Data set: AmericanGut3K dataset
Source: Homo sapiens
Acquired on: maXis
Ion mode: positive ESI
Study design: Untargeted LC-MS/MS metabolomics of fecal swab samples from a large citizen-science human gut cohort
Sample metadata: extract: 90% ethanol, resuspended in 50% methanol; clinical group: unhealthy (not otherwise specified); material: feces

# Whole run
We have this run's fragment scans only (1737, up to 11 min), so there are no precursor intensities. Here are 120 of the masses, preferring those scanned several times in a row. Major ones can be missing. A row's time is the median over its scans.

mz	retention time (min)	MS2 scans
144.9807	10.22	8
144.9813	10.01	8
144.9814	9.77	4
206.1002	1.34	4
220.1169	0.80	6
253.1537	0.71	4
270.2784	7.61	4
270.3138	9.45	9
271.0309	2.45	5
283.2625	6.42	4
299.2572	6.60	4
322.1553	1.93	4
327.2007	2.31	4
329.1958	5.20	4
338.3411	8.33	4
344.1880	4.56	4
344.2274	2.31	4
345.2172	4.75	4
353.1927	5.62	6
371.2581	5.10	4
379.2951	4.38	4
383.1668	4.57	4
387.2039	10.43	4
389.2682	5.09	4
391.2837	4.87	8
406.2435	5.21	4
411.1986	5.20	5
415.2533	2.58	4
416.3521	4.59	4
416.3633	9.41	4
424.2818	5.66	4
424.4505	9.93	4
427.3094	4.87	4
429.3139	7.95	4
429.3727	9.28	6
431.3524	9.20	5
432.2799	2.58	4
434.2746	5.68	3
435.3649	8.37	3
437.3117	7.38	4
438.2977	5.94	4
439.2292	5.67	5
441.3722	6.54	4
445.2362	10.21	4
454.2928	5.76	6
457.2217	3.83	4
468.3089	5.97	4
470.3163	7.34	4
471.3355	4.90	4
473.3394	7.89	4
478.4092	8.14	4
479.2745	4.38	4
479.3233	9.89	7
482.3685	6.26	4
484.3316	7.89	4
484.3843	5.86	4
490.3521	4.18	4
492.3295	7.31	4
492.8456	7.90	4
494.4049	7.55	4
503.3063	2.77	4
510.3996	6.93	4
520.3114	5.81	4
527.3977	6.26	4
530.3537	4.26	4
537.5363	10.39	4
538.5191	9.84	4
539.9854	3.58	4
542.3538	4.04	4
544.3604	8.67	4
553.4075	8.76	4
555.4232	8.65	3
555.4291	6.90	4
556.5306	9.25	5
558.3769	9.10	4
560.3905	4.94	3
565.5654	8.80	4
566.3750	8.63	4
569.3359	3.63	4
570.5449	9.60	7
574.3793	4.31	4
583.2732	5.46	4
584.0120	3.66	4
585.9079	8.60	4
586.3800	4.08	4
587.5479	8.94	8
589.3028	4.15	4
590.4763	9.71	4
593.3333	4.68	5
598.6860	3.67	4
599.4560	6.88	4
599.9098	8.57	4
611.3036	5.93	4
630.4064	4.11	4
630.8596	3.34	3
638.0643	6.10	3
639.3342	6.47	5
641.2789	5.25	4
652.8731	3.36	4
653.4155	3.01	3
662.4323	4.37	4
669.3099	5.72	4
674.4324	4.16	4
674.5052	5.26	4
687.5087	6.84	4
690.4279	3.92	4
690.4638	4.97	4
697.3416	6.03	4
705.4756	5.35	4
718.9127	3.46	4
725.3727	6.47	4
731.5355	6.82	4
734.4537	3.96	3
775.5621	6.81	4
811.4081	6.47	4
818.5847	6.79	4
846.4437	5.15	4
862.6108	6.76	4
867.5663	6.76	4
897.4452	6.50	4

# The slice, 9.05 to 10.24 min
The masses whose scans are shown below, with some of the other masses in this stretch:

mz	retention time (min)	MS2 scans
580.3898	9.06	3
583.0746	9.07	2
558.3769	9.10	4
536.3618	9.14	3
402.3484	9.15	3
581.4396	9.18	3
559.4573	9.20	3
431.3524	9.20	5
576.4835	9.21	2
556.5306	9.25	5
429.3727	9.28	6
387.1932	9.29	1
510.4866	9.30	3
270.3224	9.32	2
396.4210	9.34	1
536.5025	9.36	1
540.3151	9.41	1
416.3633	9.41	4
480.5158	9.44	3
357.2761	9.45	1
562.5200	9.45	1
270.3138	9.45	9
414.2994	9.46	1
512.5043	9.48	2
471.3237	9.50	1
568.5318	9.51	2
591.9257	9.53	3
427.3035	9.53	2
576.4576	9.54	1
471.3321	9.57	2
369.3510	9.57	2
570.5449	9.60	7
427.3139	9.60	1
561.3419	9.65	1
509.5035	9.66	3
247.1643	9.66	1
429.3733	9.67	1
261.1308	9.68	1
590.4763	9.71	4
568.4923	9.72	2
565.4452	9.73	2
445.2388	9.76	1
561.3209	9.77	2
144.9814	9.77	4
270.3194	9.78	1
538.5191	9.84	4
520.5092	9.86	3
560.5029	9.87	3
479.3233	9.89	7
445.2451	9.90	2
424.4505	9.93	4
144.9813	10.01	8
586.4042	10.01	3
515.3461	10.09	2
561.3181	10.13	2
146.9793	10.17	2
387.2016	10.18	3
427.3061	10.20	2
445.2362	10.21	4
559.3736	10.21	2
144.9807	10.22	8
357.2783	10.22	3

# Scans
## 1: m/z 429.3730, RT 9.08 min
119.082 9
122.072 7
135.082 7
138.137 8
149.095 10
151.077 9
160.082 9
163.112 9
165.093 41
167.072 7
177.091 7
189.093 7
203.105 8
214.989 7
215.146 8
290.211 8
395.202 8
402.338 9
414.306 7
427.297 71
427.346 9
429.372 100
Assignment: Best ion formula, uncertain: C29H49O2+.

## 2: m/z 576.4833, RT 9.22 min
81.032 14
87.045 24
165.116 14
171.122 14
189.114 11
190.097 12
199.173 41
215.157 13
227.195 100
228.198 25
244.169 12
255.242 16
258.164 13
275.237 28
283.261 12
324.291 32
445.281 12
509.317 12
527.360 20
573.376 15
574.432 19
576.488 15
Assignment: Best ion formula, uncertain: C32H66NO7+. Another ion of the same compound would help confirm this. Much of the strong signal is not assigned to this ion.

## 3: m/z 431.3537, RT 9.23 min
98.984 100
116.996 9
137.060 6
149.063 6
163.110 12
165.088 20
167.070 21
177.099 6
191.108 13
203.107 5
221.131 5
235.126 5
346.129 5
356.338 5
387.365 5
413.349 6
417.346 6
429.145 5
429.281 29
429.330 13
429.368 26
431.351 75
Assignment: Ion formula C28H47O3+; adduct and structure open. A better scan would help confirm this. Much of the strong signal is not assigned to this ion.

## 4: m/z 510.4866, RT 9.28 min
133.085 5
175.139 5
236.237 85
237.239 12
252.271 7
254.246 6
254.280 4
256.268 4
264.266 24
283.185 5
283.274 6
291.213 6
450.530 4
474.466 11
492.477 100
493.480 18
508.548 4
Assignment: A weak lead: Cer 32:1;O2, C32H63NO3, [M+H]+. Confidence 0.62.
Fragment ions: 492.477: C32H62NO2+ | 474.466: C32H60NO+ | 264.266: C18H34N+ | 254.246: C16H32NO+ | 236.237: C16H30N+

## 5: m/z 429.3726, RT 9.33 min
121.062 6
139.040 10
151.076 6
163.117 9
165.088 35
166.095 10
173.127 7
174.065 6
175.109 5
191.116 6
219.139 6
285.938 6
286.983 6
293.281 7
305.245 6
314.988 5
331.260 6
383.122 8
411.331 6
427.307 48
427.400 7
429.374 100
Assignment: Best ion formula, uncertain: C29H49O2+.

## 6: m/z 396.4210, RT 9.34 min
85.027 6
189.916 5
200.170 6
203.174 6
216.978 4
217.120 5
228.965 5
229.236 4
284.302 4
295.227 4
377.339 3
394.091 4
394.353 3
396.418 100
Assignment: Best ion formula, uncertain: C26H54NO+. A better scan would help confirm this.

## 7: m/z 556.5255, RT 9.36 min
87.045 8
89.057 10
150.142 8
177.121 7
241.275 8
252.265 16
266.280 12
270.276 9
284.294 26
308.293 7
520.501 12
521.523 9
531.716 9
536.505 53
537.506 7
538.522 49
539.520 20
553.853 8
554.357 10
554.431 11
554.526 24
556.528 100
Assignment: Ion formula C34H70NO4+; adduct and structure open. A better scan would help confirm this.

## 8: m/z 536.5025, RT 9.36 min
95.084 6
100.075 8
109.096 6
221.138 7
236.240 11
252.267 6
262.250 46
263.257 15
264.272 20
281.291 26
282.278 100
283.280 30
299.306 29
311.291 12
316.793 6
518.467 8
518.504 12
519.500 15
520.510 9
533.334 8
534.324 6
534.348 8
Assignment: Likely formula C34H65NO3 ([M+H]+, ion C34H66NO3+). Much of the strong signal is not assigned to this ion.

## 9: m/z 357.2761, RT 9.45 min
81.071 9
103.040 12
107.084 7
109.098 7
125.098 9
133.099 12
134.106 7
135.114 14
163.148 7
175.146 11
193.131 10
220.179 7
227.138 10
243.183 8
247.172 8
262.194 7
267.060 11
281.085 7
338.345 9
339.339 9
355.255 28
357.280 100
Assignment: Best ion formula, uncertain: C24H37O2+. A better scan would help confirm this.

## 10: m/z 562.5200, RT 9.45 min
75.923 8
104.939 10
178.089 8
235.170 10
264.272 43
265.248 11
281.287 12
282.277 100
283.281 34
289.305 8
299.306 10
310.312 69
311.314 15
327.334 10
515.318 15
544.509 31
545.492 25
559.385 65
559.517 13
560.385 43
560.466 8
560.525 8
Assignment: Ion formula C36H68NO3+; adduct and structure open. A better scan would help confirm this.

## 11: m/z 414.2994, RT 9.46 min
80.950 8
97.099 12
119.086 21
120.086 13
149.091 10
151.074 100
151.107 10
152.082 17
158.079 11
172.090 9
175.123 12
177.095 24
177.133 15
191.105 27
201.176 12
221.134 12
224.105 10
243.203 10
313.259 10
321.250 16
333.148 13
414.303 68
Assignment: Small ions: 151.107 C5H15N2O3+, 149.091 C5H13N2O3+.

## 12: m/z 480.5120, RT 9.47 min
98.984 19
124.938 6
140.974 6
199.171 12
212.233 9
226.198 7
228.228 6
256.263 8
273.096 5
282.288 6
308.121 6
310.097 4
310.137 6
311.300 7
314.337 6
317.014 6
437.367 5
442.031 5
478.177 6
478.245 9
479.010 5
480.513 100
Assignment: Best ion formula, uncertain: C32H66NO+. A better scan would help confirm this.

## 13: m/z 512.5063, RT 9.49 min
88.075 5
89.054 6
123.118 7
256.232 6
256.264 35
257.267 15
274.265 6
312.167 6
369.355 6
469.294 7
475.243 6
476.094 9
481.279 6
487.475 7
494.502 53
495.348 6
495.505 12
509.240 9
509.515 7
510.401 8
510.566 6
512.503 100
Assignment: Ion formula C32H66NO3+; adduct and structure open. A better scan would help confirm this.

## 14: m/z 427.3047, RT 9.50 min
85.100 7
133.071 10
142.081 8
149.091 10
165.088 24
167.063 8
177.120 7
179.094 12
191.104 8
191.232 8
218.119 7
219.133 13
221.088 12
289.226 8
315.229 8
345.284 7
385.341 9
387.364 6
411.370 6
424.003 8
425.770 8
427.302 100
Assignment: Best ion formula, uncertain: C22H44NaO6+. A better scan would help confirm this.

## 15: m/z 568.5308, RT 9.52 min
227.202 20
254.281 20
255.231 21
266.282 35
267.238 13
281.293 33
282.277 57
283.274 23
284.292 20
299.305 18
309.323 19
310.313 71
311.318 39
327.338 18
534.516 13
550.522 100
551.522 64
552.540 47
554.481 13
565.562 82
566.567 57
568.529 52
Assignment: Likely the lipid Cer 35:1;O3 (C35H69NO4, [M+H]+).

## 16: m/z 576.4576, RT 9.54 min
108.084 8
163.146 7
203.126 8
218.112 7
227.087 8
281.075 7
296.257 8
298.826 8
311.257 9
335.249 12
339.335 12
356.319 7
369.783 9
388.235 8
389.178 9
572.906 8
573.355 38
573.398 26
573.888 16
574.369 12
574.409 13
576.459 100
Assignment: Best ion formula, uncertain: C33H63NNaO5+. Another ion of the same compound would help confirm this.

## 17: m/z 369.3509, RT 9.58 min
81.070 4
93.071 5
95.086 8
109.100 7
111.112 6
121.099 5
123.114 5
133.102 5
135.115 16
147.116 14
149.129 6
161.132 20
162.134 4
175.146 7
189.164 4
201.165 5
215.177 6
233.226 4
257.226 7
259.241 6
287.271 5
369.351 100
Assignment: Ion formula C27H45+; adduct and structure open.

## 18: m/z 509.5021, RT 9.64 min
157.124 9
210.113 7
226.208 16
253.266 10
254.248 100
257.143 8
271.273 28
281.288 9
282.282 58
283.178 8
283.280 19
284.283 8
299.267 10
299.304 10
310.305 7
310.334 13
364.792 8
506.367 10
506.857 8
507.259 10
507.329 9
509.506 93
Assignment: Best ion formula, uncertain: C32H65N2O2+. A better scan would help confirm this. Confidence 0.79.
Fragment ions: 509.506: C32H65N2O2+ (precursor) | 299.304: C18H39N2O+ | 271.273: C16H35N2O+ | 254.248: C16H32NO+
Chance of each structure for C32H64N2O2 [M+H]+: N-[2-(tetradecanoylamino)ethyl]hexadecanamide, CCCCCCCCCCCCCCCC(=O)NCCNC(=O)CCCCCCCCCCCCC (10%) | 2-(hexadecanoylamino)hexadecanamide, CCCCCCCCCCCCCCCC(=O)NC(CCCCCCCCCCCCCC)C(N)=O (3%) | N-[4-(tetradecanoylamino)butyl]tetradecanamide, CCCCCCCCCCCCCC(=O)NCCCCNC(=O)CCCCCCCCCCCCC (3%) | none of these (84%)

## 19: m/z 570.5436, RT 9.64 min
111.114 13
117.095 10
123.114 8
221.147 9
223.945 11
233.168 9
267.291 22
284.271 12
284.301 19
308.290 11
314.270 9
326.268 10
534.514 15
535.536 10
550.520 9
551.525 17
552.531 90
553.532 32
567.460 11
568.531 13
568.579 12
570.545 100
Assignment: Best ion formula, uncertain: C35H72NO4+.

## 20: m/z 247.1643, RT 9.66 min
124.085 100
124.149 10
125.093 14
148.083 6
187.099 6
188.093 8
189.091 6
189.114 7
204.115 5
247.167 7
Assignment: Ion formula C11H23N2O4+; adduct and structure open. A better scan would help confirm this.

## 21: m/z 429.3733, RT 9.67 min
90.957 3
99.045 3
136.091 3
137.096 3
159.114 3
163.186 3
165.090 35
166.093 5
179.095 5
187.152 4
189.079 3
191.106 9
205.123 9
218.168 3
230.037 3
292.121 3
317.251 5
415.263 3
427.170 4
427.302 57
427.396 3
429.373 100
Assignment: Best ion formula, uncertain: C29H49O2+.

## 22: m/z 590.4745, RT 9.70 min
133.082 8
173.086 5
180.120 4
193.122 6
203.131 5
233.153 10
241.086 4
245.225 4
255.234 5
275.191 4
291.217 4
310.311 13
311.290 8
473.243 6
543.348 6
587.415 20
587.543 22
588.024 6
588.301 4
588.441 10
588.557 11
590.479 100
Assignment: Best ion formula, uncertain: C36H64NO5+. A better scan would help confirm this.

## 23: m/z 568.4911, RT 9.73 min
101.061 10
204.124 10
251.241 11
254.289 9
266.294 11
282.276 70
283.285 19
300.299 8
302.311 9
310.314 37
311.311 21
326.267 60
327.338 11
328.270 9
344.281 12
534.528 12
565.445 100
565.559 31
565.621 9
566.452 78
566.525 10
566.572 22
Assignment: Best ion formula, uncertain: C34H66NO5+. A better scan would help confirm this. Much of the strong signal is not assigned to this ion.

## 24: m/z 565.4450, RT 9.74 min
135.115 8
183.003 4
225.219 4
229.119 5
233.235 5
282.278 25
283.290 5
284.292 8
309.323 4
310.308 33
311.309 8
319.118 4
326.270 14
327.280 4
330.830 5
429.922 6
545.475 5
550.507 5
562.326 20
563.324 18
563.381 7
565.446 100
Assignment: Best ion formula, uncertain: C32H62NaO6+. Another ion of the same compound would help confirm this.

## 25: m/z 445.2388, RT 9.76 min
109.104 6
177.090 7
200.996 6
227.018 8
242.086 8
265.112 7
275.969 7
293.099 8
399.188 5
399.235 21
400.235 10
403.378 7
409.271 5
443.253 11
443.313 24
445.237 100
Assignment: Best ion formula, uncertain: C27H30FN4O+. A better scan would help confirm this.

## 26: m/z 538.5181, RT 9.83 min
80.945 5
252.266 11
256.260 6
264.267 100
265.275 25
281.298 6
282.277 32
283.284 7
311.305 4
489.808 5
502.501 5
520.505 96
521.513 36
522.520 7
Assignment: [M+H]+ of Cer 18:1;O2/16:0, C34H67NO3 (rule-based lipid annotation).
Fragment ions: 520.505: C34H66NO2+ | 282.277: C18H36NO+ | 264.267: C18H34N+ | 252.266: C17H34N+

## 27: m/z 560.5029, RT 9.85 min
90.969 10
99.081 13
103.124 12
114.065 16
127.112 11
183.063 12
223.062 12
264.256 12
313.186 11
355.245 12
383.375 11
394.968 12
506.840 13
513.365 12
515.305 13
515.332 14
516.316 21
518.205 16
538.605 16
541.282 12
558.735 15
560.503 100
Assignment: Appears at about the same time as scan 26, and together they fit one molecule, C34H67NO3, as [M+H]+ there and [M+Na]+ here. Going by this scan only: Ion formula C36H66NO3+; adduct and structure open. A better scan would help confirm this.

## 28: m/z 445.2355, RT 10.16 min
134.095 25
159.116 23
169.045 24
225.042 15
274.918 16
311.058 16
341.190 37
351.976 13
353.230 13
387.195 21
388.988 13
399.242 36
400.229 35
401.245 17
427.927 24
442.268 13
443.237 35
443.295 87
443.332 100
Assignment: Losses from the precursor: CO2 to 401.245. Small ions: 159.116 C12H15+.

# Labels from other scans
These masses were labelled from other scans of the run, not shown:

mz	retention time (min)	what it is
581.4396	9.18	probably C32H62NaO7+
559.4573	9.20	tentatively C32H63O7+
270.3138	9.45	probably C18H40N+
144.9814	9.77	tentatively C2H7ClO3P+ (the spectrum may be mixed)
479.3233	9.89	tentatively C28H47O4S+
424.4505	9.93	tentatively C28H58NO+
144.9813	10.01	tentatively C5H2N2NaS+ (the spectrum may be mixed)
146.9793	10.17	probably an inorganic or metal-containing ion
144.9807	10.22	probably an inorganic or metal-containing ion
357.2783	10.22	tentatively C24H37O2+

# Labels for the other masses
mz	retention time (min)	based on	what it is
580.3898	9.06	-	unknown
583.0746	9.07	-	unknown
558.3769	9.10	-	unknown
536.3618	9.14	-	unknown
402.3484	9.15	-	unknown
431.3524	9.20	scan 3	probably C28H47O3+ (the spectrum may be mixed)
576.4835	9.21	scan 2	tentatively C32H66NO7+ (the spectrum may be mixed)
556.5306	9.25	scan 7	probably C34H70NO4+
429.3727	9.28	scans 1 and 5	tentatively C29H49O2+
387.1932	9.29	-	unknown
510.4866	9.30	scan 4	tentatively Cer 32:1;O2, C32H63NO3 [M+H]+
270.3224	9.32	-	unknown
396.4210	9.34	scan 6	tentatively C26H54NO+
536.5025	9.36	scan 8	probably C34H65NO3 [M+H]+ (the spectrum may be mixed)
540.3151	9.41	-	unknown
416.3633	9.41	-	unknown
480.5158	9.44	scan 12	tentatively C32H66NO+
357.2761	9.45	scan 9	tentatively C24H37O2+
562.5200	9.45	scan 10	probably C36H68NO3+
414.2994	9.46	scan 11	unknown
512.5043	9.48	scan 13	probably C32H66NO3+
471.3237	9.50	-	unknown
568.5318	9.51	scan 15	likely Cer 35:1;O3, C35H69NO4 [M+H]+
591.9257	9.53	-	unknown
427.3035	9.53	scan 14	tentatively C22H44NaO6+
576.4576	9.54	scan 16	tentatively C33H63NNaO5+
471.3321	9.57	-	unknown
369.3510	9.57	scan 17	probably C27H45+
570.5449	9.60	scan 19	tentatively C35H72NO4+
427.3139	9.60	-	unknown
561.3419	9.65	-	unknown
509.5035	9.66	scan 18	tentatively C32H65N2O2+
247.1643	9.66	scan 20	probably C11H23N2O4+
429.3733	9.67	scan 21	tentatively C29H49O2+
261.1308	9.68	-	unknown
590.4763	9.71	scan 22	tentatively C36H64NO5+
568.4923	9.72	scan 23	tentatively C34H66NO5+ (the spectrum may be mixed)
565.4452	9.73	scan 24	tentatively C32H62NaO6+
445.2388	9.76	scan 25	tentatively C27H30FN4O+
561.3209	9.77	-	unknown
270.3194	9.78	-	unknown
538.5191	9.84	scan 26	Cer 18:1;O2/16:0, C34H67NO3 [M+H]+
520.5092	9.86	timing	probably [M+H-H2O]+ of the molecule that gives 538.5191 (Cer 18:1;O2/16:0)
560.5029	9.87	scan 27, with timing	probably C36H66NO3+, though it may just be [M+Na]+ of the molecule that gives 538.5191 (Cer 18:1;O2/16:0)
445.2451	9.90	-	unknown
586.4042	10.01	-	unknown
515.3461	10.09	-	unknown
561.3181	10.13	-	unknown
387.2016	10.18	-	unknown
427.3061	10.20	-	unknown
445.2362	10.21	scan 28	unknown
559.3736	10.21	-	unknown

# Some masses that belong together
- At 9.84 min, 2 masses probably come from one molecule, Cer 18:1;O2/16:0 (C34H67NO3): 538.5191 [M+H]+ and 520.5092 [M+H-H2O]+.